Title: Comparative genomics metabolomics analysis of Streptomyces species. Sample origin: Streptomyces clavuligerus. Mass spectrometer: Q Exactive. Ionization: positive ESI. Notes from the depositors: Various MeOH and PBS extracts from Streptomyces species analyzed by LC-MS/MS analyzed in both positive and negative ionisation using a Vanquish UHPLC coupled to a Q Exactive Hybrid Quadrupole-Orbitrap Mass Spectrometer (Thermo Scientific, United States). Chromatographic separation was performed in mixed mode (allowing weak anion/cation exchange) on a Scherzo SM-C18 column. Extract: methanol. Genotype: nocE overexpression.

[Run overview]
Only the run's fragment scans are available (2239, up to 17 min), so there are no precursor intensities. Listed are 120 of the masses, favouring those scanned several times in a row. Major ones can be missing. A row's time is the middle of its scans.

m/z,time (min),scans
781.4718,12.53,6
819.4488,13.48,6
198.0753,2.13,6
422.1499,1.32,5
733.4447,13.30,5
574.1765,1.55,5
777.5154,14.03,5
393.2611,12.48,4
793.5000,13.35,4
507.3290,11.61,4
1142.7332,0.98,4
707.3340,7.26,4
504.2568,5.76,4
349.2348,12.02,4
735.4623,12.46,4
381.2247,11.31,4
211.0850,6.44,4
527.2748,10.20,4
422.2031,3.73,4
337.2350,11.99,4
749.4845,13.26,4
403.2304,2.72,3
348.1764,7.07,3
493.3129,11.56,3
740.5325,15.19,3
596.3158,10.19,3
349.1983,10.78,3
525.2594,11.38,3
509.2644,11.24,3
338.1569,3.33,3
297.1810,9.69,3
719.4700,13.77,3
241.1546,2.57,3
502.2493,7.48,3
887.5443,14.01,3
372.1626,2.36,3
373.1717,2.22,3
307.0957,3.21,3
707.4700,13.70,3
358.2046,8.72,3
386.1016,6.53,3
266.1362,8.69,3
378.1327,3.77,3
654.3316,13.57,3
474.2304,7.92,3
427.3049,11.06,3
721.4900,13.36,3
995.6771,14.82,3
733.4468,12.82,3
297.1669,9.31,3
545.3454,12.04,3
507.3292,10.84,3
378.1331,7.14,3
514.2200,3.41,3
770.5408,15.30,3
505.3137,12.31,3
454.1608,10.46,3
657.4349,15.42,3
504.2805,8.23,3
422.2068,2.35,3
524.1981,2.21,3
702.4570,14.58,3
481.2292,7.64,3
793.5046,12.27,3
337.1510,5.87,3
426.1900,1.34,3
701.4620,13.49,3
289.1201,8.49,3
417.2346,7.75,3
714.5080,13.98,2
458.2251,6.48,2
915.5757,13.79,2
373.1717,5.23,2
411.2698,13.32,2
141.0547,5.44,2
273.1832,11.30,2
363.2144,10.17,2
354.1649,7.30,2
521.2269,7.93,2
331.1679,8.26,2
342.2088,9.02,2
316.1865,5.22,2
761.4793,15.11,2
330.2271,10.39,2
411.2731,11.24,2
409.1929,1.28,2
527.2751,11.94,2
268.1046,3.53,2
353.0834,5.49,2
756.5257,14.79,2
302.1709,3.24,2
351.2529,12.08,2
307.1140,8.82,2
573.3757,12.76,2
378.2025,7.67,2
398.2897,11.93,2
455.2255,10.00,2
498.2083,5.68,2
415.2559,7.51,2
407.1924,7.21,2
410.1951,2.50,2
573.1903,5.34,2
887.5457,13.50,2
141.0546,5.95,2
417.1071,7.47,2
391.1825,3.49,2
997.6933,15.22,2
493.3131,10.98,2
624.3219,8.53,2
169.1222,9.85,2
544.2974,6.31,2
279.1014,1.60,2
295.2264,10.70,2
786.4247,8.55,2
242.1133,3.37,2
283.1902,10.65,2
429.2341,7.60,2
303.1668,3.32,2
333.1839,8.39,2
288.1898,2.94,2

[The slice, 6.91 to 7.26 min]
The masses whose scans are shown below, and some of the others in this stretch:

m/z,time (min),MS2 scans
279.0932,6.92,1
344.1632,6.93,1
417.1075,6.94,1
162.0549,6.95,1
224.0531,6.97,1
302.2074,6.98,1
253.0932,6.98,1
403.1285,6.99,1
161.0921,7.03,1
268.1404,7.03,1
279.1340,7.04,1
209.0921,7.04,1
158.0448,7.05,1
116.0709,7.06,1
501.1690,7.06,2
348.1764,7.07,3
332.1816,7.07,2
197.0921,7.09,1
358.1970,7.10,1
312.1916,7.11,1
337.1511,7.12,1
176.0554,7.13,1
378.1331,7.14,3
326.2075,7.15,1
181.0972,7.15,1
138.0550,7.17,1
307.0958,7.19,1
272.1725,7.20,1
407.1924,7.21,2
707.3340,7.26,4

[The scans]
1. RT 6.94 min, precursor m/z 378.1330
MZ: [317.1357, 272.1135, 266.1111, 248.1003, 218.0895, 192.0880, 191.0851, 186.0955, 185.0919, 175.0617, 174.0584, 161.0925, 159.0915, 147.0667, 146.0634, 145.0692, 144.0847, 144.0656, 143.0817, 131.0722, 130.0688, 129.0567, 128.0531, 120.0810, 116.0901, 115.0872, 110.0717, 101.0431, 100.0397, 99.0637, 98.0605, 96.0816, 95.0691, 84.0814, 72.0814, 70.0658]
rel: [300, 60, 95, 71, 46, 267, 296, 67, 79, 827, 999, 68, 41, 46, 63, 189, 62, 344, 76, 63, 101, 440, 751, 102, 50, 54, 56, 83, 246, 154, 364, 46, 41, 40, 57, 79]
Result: Tentative composition C14H24N3O7S+.
Peak formulas, by exact mass:
70.0658 C4H8N+
72.0814 C4H10N+
84.0814 C5H10N+
96.0816 C6H10N+
98.0605 C5H8NO+
100.0397 C4H6NO2+
110.0717 C5H8N3+
115.0872 C5H11N2O+
120.0810 C8H10N+
128.0531 C6H10NS+
129.0567 C9H7N+•
130.0688 C6H12NS+
143.0817 C6H11N2O2+
144.0656 C6H10NO3+
144.0847 C7H14NS+
145.0692 C7H13OS+
146.0634 C6H12NOS+
159.0915 C10H11N2+
161.0925 C6H13N2O3+
174.0584 C7H12NO2S+
185.0919 C8H13N2O3+
186.0955 C9H16NOS+
191.0851 C7H15N2O2S+
272.1135 C12H18NO6+
317.1357 C13H21N2O7+

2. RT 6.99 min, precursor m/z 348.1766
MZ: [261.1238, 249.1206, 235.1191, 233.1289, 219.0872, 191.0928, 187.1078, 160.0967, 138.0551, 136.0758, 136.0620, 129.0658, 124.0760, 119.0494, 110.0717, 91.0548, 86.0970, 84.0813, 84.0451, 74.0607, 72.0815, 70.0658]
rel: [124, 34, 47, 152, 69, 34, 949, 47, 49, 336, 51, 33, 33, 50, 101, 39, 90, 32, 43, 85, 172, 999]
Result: Tentative composition C14H26N3O7+.
Peak formulas, by exact mass:
70.0658 C4H8N+
72.0815 C4H10N+
74.0607 C3H8NO+
84.0451 C4H6NO+
86.0970 C5H12N+
110.0717 C5H8N3+
119.0494 C8H7O+
136.0758 C8H10NO+
138.0551 C7H8NO2+
160.0967 C7H14NO3+
187.1078 C8H15N2O3+
219.0872 C9H15O6+
233.1289 C13H17N2O2+

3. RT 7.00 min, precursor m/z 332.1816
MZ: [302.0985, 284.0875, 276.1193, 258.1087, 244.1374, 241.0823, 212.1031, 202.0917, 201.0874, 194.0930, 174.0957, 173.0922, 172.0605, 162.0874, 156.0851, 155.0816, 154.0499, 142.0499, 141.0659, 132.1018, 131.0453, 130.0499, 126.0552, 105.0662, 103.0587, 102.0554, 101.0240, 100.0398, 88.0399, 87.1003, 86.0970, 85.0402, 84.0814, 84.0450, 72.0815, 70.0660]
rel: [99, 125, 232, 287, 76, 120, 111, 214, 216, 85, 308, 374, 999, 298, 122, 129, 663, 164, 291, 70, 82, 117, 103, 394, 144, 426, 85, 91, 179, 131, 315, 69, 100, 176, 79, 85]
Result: Likely formula C14H25N3O6 ([M+H]+, ion C14H26N3O6+).
Peak formulas, by exact mass:
70.0660 C4H8N+
72.0815 C4H10N+
84.0450 C4H6NO+
84.0814 C5H10N+
85.0402 C3H5N2O+
86.0970 C5H12N+
88.0399 C3H6NO2+
100.0398 C4H6NO2+
101.0240 C4H5O3+
102.0554 C4H8NO2+
105.0662 C3H9N2O2+
126.0552 C6H8NO2+
130.0499 C5H8NO3+
131.0453 C4H7N2O3+
132.1018 C6H14NO2+
141.0659 C6H9N2O2+
142.0499 C6H8NO3+
154.0499 C7H8NO3+
155.0816 C7H11N2O2+
162.0874 C5H12N3O3+
172.0605 C7H10NO4+
173.0922 C7H13N2O3+
201.0874 C8H13N2O4+
212.1031 C9H14N3O3+
258.1087 C10H16N3O5+
276.1193 C10H18N3O6+

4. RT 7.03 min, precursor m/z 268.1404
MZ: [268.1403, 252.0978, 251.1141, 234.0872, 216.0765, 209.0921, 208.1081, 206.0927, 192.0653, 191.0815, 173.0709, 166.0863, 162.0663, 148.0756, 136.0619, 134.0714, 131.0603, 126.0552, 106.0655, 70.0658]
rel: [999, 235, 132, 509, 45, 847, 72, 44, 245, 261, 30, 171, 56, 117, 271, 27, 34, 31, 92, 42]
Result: Precursor loses NH3 to 251.1141. Candidate ion formulas, none certain: C11H18N5O3+ 0.90. The first would be C11H17N5O3 as [M+H]+. If C11H18N5O3+: fragment formulas: 251.1141 C11H15N4O3+, 209.0921 C10H13N2O3+, 208.1081 C10H14N3O2+, 206.0927 C10H12N3O2+, 191.0815 C10H11N2O2+, 166.0863 C9H12NO2+, 162.0663 C8H8N3O+, 148.0756 C9H10NO+, 136.0619 C5H6N5+, 131.0603 C8H7N2+, 106.0655 C7H8N+, 70.0658 C4H8N+.

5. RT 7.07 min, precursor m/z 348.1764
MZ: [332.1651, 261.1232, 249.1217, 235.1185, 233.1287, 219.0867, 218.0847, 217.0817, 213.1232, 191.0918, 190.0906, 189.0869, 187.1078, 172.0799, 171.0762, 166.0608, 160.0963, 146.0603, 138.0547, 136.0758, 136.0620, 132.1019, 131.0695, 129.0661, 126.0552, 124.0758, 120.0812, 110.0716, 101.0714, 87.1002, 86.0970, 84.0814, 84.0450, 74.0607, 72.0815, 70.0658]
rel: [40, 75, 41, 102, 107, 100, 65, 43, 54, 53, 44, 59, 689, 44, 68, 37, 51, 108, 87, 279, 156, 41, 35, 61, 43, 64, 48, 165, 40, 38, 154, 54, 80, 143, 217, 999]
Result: Tentative composition C14H26N3O7+.
Peak formulas, by exact mass:
70.0658 C4H8N+
72.0815 C4H10N+
74.0607 C3H8NO+
84.0450 C4H6NO+
84.0814 C5H10N+
86.0970 C5H12N+
101.0714 C4H9N2O+
110.0716 C5H8N3+
120.0812 C8H10N+
124.0758 C7H10NO+
126.0552 C6H8NO2+
129.0661 C5H9N2O2+
132.1019 C6H14NO2+
136.0758 C8H10NO+
138.0547 C7H8NO2+
146.0603 C9H8NO+
160.0963 C7H14NO3+
171.0762 C7H11N2O3+
187.1078 C8H15N2O3+
189.0869 C7H13N2O4+
191.0918 C8H15O5+
213.1232 C10H17N2O3+
217.0817 C8H13N2O5+
219.0867 C9H15O6+
233.1287 C13H17N2O2+
235.1185 C10H19O6+

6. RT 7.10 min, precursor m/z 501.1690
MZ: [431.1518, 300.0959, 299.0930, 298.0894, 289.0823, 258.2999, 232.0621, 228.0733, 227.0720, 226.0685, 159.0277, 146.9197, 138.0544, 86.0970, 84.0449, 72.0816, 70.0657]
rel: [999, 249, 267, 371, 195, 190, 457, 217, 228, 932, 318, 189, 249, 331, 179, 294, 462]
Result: Tentatively (NAG)(anNAM)-None, CC(=O)NC1C(OC2C3COC(O3)C(NC(C)=O)C2OC(C)C(=O)O)OC(CO)C(O)C1O (C19H30N2O12, [M+Na]+).
Ranked candidates for C19H30N2O12 [M+Na]+:
0.68 (NAG)(anNAM)-None, CC(=O)NC1C(OC2C3COC(O3)C(NC(C)=O)C2OC(C)C(=O)O)OC(CO)C(O)C1O
0.32 not listed
Peak formulas, by exact mass:
70.0657 C4H8N+
72.0816 C4H10N+
84.0449 C4H6NO+
86.0970 C5H12N+
138.0544 C7H8NO2+
226.0685 C8H13NNaO5+
298.0894 C11H17NNaO7+
300.0959 C12H16N2O7+•
431.1518 C17H28NaO11+

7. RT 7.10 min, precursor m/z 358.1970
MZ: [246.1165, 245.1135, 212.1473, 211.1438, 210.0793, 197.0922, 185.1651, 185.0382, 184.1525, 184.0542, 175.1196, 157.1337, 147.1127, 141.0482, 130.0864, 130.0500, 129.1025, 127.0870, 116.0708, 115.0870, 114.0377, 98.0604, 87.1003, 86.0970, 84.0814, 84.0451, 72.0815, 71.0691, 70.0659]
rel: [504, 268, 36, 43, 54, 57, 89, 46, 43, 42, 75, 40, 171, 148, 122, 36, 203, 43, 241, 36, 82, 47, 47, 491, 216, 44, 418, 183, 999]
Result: Tentatively Ile-Pro-Glu, CCC(C)C(N)C(=O)N1CCCC1C(=O)NC(CCC(=O)O)C(=O)O or a related isomer (C16H27N3O6, [M+H]+).
Ranked candidates for C16H27N3O6 [M+H]+:
0.08 Ile-Pro-Glu, CCC(C)C(N)C(=O)N1CCCC1C(=O)NC(CCC(=O)O)C(=O)O
0.04 Leu-Pro-Glu, CC(C)CC(N)C(=O)N1CCCC1C(=O)NC(CCC(=O)O)C(=O)O
0.88 not listed
Peak formulas, by exact mass:
70.0659 C4H8N+
72.0815 C4H10N+
84.0451 C4H6NO+
84.0814 C5H10N+
86.0970 C5H12N+
98.0604 C5H8NO+
116.0708 C5H10NO2+
127.0870 C6H11N2O+
129.1025 C6H13N2O+
130.0864 C6H12NO2+
147.1127 C6H15N2O2+
157.1337 C8H17N2O+
185.1651 C10H21N2O+
197.0922 C9H13N2O3+
211.1438 C11H19N2O2+
245.1135 C10H17N2O5+

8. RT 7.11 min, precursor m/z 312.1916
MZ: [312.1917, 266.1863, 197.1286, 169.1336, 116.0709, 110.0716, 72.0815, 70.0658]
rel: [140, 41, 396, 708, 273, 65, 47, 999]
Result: Tentatively Pro-Val-Pro, CC(C)C(NC(=O)C1CCCN1)C(=O)N1CCCC1C(=O)O or a related isomer (C15H25N3O4, [M+H]+). Class: Carboxylic acids and derivatives.
Peak formulas, by exact mass:
70.0658 C4H8N+
72.0815 C4H10N+
110.0716 C5H8N3+
116.0709 C5H10NO2+
169.1336 C9H17N2O+
197.1286 C10H17N2O2+
266.1863 C14H24N3O2+
312.1917 C15H26N3O4+ (precursor)

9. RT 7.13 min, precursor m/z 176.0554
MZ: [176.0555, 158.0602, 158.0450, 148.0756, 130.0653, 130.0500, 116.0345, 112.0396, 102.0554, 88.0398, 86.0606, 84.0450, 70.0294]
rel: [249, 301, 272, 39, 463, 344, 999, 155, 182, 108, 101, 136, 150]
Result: Likely formula C6H9NO5 ([M+H]+, ion C6H10NO5+).
Ranked candidates for C6H9NO5 [M+H]+:
0.29 3-hydroxy-2-(2-oxopropanoylamino)propanoic acid, CC(=O)C(=O)NC(CO)C(=O)O
0.29 2-(2-oxoethylamino)butanedioic acid, O=CCNC(CC(=O)O)C(=O)O
0.42 not listed
Peak formulas, by exact mass:
70.0294 C3H4NO+
84.0450 C4H6NO+
86.0606 C4H8NO+
88.0398 C3H6NO2+
102.0554 C4H8NO2+
112.0396 C5H6NO2+
116.0345 C4H6NO3+
130.0500 C5H8NO3+
158.0450 C6H8NO4+
176.0555 C6H10NO5+ (precursor)

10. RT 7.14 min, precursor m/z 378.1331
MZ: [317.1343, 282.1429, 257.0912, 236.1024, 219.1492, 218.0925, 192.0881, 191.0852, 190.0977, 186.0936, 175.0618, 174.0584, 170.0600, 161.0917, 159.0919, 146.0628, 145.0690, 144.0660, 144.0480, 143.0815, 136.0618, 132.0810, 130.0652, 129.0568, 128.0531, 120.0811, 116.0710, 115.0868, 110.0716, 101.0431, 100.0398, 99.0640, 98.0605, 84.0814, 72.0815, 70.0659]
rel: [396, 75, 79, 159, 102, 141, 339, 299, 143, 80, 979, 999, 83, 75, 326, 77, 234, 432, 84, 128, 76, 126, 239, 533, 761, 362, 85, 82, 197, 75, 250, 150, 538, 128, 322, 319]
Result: Tentative composition C14H24N3O7S+.
Peak formulas, by exact mass:
70.0659 C4H8N+
72.0815 C4H10N+
84.0814 C5H10N+
98.0605 C5H8NO+
100.0398 C4H6NO2+
110.0716 C5H8N3+
115.0868 C5H11N2O+
116.0710 C5H10NO2+
120.0811 C8H10N+
128.0531 C6H10NS+
129.0568 C9H7N+•
130.0652 C9H8N+
132.0810 C9H10N+
143.0815 C6H11N2O2+
144.0480 C6H10NOS+
144.0660 C6H10NO3+
145.0690 C7H13OS+
146.0628 C6H12NOS+
159.0919 C10H11N2+
161.0917 C6H13N2O3+
174.0584 C7H12NO2S+
190.0977 C10H12N3O+
191.0852 C7H15N2O2S+
218.0925 C11H12N3O2+
219.1492 C13H19N2O+
236.1024 C11H14N3O3+
317.1343 C13H21N2O7+

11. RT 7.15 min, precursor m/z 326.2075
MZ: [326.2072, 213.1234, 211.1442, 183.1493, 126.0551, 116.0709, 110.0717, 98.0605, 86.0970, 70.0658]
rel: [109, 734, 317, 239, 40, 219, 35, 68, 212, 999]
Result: Tentatively Ile-Pro-Pro, CCC(C)C(N)C(=O)N1CCCC1C(=O)N1CCCC1C(=O)O or a related isomer (C16H27N3O4, [M+H]+). Class: Polypeptides.
Peak formulas, by exact mass:
70.0658 C4H8N+
86.0970 C5H12N+
98.0605 C5H8NO+
116.0709 C5H10NO2+
126.0551 C6H8NO2+
183.1493 C10H19N2O+
211.1442 C11H19N2O2+
213.1234 C10H17N2O3+
326.2072 C16H28N3O4+ (precursor)

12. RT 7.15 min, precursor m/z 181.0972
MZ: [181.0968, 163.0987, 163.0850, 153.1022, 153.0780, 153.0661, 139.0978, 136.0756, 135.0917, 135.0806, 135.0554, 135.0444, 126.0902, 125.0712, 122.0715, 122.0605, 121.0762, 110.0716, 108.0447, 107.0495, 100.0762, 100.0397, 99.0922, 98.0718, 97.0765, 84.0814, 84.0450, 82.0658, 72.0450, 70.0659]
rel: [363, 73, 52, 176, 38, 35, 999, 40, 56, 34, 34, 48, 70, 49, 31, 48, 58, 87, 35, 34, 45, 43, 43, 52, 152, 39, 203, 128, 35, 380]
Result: Ion formula C9H13N2O2+; adduct and structure open. A better scan would help confirm this.
Peak formulas, by exact mass:
70.0659 C4H8N+
82.0658 C5H8N+
84.0450 C4H6NO+
97.0765 C5H9N2+
99.0922 C5H11N2+
100.0397 C4H6NO2+
100.0762 C5H10NO+
121.0762 C7H9N2+
122.0605 C7H8NO+
125.0712 C6H9N2O+
135.0444 C8H7O2+
135.0917 C8H11N2+
136.0756 C8H10NO+
153.1022 C8H13N2O+
181.0968 C9H13N2O2+ (precursor)

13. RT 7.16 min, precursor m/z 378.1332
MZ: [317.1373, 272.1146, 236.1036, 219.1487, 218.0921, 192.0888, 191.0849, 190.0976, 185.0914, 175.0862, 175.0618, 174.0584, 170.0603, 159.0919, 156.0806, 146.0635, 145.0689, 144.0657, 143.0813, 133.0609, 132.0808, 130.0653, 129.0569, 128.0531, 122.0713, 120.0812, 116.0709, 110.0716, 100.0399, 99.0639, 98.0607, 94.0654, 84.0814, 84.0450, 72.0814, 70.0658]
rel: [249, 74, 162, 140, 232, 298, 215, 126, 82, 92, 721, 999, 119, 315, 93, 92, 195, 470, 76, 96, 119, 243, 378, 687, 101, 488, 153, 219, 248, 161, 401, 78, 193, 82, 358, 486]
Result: Tentative composition C14H24N3O7S+.
Peak formulas, by exact mass:
70.0658 C4H8N+
72.0814 C4H10N+
84.0450 C4H6NO+
84.0814 C5H10N+
94.0654 C6H8N+
98.0607 C5H8NO+
100.0399 C4H6NO2+
110.0716 C5H8N3+
116.0709 C5H10NO2+
120.0812 C8H10N+
122.0713 C6H8N3+
128.0531 C6H10NS+
129.0569 C9H7N+•
130.0653 C9H8N+
132.0808 C9H10N+
133.0609 C4H9N2O3+
143.0813 C6H11N2O2+
144.0657 C6H10NO3+
146.0635 C6H12NOS+
156.0806 C11H10N+
159.0919 C10H11N2+
174.0584 C7H12NO2S+
175.0862 C10H11N2O+
185.0914 C8H13N2O3+
190.0976 C10H12N3O+
191.0849 C7H15N2O2S+
192.0888 C10H12N2O2+•
218.0921 C11H12N3O2+
219.1487 C13H19N2O+
236.1036 C11H14N3O3+

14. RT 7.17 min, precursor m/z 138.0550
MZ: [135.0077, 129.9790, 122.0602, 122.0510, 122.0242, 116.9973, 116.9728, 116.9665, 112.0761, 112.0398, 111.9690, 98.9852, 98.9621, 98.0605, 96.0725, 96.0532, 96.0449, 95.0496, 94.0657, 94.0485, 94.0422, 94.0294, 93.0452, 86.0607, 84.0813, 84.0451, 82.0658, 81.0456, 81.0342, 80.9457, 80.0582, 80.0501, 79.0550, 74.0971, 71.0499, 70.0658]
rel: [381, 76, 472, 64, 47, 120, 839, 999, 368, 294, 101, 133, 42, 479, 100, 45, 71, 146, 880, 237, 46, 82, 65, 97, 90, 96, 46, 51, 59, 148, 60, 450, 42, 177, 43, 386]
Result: Ion formula C7H8NO2+; adduct and structure open. Possibly formed in the source. Much of the strong signal is not assigned to this ion.

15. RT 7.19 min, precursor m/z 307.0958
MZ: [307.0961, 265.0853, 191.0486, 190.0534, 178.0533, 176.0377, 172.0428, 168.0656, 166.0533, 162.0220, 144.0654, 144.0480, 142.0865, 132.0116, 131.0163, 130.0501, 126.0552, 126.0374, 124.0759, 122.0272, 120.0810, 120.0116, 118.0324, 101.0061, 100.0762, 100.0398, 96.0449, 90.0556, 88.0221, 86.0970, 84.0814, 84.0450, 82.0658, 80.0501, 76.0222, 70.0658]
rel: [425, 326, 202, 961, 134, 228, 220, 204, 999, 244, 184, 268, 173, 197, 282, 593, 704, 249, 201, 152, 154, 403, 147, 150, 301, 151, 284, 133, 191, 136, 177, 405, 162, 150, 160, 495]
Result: Likely formula C11H18N2O6S ([M+H]+, ion C11H19N2O6S+).
Peak formulas, by exact mass:
70.0658 C4H8N+
76.0222 C2H6NS+
80.0501 C5H6N+
82.0658 C5H8N+
84.0450 C4H6NO+
84.0814 C5H10N+
86.0970 C5H12N+
88.0221 C3H6NS+
90.0556 C3H8NO2+
96.0449 C5H6NO+
100.0398 C4H6NO2+
100.0762 C5H10NO+
101.0061 C4H5OS+
118.0324 C4H8NOS+
120.0116 C3H6NO2S+
120.0810 C8H10N+
122.0272 C3H8NO2S+
124.0759 C7H10NO+
126.0374 C6H8NS+
126.0552 C6H8NO2+
130.0501 C5H8NO3+
131.0163 C5H7O2S+
132.0116 C4H6NO2S+
142.0865 C7H12NO2+
144.0480 C6H10NOS+
144.0654 C6H10NO3+
162.0220 C5H8NO3S+
166.0533 C5H12NO3S+
168.0656 C8H10NO3+
172.0428 C7H10NO2S+
176.0377 C6H10NO3S+
178.0533 C6H12NO3S+
190.0534 C7H12NO3S+
191.0486 C6H11N2O3S+
265.0853 C9H17N2O5S+
307.0961 C11H19N2O6S+ (precursor)

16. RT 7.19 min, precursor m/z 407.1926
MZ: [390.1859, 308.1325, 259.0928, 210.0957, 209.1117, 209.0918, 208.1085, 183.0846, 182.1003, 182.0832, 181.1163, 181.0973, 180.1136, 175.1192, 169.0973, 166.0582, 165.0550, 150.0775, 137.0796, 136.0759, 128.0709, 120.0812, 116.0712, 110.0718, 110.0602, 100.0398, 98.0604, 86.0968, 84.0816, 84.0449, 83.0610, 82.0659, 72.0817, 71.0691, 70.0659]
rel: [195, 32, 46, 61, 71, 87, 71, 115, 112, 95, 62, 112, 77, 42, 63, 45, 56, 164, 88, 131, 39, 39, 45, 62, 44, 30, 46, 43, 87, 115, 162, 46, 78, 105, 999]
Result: Tentatively Gln-Pro-Tyr, NC(=O)CCC(N)C(=O)N1CCCC1C(=O)NC(Cc1ccc(O)cc1)C(=O)O or a related isomer (C19H26N4O6, [M+H]+).
Ranked candidates for C19H26N4O6 [M+H]+:
0.20 Gln-Pro-Tyr, NC(=O)CCC(N)C(=O)N1CCCC1C(=O)NC(Cc1ccc(O)cc1)C(=O)O
0.80 not listed
Peak formulas, by exact mass:
70.0659 C4H8N+
72.0817 C4H10N+
82.0659 C5H8N+
83.0610 C4H7N2+
84.0449 C4H6NO+
84.0816 C5H10N+
86.0968 C5H12N+
98.0604 C5H8NO+
110.0602 C6H8NO+
110.0718 C5H8N3+
116.0712 C5H10NO2+
136.0759 C8H10NO+
165.0550 C9H9O3+
169.0973 C8H13N2O2+
175.1192 C6H15N4O2+
180.1136 C9H14N3O+
181.0973 C9H13N2O2+
208.1085 C10H14N3O2+
209.0918 C10H13N2O3+
259.0928 C10H15N2O6+

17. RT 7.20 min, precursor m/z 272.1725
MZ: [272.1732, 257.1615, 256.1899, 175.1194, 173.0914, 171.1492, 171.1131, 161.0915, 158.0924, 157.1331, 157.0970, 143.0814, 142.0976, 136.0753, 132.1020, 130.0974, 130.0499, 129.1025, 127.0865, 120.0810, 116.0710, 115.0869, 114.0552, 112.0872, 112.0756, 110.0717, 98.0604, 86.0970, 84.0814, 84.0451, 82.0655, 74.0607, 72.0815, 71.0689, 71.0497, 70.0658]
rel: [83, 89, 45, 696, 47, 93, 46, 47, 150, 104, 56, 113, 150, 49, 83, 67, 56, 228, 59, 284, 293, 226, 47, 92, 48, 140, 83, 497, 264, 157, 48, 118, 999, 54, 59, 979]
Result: Tentative composition C11H22N5O3+.
Peak formulas, by exact mass:
70.0658 C4H8N+
71.0497 C4H7O+
72.0815 C4H10N+
74.0607 C3H8NO+
82.0655 C5H8N+
84.0451 C4H6NO+
84.0814 C5H10N+
86.0970 C5H12N+
98.0604 C5H8NO+
110.0717 C5H8N3+
112.0756 C6H10NO+
112.0872 C5H10N3+
114.0552 C5H8NO2+
115.0869 C5H11N2O+
116.0710 C5H10NO2+
120.0810 C8H10N+
127.0865 C6H11N2O+
129.1025 C6H13N2O+
130.0499 C5H8NO3+
130.0974 C5H12N3O+
132.1020 C6H14NO2+
136.0753 C8H10NO+
142.0976 C6H12N3O+
143.0814 C6H11N2O2+
157.0970 C7H13N2O2+
157.1331 C8H17N2O+
158.0924 C6H12N3O2+
161.0915 C6H13N2O3+
171.1131 C8H15N2O2+
171.1492 C9H19N2O+
175.1194 C6H15N4O2+
272.1732 C11H22N5O3+ (precursor)

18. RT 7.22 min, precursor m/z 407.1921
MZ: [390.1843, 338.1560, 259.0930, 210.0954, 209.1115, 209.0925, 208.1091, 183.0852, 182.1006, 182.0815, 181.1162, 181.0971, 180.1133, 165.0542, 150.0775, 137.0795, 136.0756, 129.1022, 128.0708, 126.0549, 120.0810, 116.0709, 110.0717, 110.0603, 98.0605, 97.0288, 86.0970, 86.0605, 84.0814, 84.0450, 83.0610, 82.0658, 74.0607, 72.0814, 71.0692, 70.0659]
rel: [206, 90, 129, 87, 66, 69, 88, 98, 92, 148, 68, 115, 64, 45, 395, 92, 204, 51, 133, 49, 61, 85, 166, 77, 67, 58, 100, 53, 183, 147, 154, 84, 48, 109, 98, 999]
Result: Tentatively Gln-Pro-Tyr, NC(=O)CCC(N)C(=O)N1CCCC1C(=O)NC(Cc1ccc(O)cc1)C(=O)O or a related isomer (C19H26N4O6, [M+H]+).
Ranked candidates for C19H26N4O6 [M+H]+:
0.20 Gln-Pro-Tyr, NC(=O)CCC(N)C(=O)N1CCCC1C(=O)NC(Cc1ccc(O)cc1)C(=O)O
0.80 not listed
Peak formulas, by exact mass:
70.0659 C4H8N+
72.0814 C4H10N+
74.0607 C3H8NO+
82.0658 C5H8N+
83.0610 C4H7N2+
84.0450 C4H6NO+
84.0814 C5H10N+
86.0605 C4H8NO+
86.0970 C5H12N+
97.0288 C5H5O2+
98.0605 C5H8NO+
110.0603 C6H8NO+
110.0717 C5H8N3+
116.0709 C5H10NO2+
120.0810 C8H10N+
126.0549 C6H8NO2+
128.0708 C6H10NO2+
129.1022 C6H13N2O+
136.0756 C8H10NO+
165.0542 C9H9O3+
180.1133 C9H14N3O+
181.0971 C9H13N2O2+
182.0815 C9H12NO3+
208.1091 C10H14N3O2+
209.0925 C10H13N2O3+
259.0930 C10H15N2O6+

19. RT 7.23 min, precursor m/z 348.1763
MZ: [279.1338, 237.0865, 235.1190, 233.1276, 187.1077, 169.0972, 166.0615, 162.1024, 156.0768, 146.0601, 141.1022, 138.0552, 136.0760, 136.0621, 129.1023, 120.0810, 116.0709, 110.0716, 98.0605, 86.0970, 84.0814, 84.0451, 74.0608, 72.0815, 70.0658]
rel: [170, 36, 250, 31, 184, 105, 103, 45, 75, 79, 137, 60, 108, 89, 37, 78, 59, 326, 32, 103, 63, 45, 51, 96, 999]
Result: Tentative composition C14H26N3O7+. A better scan would help confirm this.
Peak formulas, by exact mass:
70.0658 C4H8N+
72.0815 C4H10N+
74.0608 C3H8NO+
84.0451 C4H6NO+
84.0814 C5H10N+
86.0970 C5H12N+
110.0716 C5H8N3+
116.0709 C5H10NO2+
120.0810 C8H10N+
136.0760 C8H10NO+
138.0552 C7H8NO2+
141.1022 C7H13N2O+
146.0601 C9H8NO+
156.0768 C6H10N3O2+
162.1024 C9H12N3+
166.0615 C7H8N3O2+
169.0972 C8H13N2O2+
187.1077 C8H15N2O3+

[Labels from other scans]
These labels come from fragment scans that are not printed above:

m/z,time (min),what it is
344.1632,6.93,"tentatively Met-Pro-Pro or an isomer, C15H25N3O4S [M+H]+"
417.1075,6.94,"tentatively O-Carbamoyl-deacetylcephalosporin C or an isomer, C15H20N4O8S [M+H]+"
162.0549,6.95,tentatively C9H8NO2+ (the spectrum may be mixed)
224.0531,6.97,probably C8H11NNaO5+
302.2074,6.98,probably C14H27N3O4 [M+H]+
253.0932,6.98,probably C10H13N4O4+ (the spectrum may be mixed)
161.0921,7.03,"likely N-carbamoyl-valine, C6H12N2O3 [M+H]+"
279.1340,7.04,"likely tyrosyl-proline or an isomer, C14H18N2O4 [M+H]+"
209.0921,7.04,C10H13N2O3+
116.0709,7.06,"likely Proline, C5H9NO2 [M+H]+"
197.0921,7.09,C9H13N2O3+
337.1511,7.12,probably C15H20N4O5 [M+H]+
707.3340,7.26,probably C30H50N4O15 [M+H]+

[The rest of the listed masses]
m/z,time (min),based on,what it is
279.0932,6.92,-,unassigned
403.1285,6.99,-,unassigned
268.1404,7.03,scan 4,unassigned
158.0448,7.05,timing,probably [M+H-H2O]+ of the molecule that gives 176.0554 (C6H9NO5)
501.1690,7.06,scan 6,"tentatively (NAG)(anNAM)-None, C19H30N2O12 [M+Na]+"
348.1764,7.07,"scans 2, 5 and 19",tentatively C14H26N3O7+
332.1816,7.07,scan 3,probably C14H25N3O6 [M+H]+
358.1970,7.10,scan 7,"tentatively Ile-Pro-Glu or an isomer, C16H27N3O6 [M+H]+"
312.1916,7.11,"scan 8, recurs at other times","tentatively Pro-Val-Pro or an isomer, C15H25N3O4 [M+H]+ (perhaps background, or a peak's tail)"
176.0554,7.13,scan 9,probably C6H9NO5 [M+H]+
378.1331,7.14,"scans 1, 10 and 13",tentatively C14H24N3O7S+
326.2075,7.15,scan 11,"tentatively Ile-Pro-Pro or an isomer, C16H27N3O4 [M+H]+"
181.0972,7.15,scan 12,probably C9H13N2O2+
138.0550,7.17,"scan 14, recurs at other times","probably C7H8NO2+ (the spectrum may be mixed) (perhaps background, or a peak's tail)"
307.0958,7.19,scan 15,probably C11H18N2O6S [M+H]+
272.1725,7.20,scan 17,tentatively C11H22N5O3+
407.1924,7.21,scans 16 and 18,"tentatively Gln-Pro-Tyr or an isomer, C19H26N4O6 [M+H]+"

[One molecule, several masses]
- At 7.13 min, 2 masses probably come from one molecule, C6H9NO5: 176.0554 [M+H]+ and 158.0448 [M+H-H2O]+.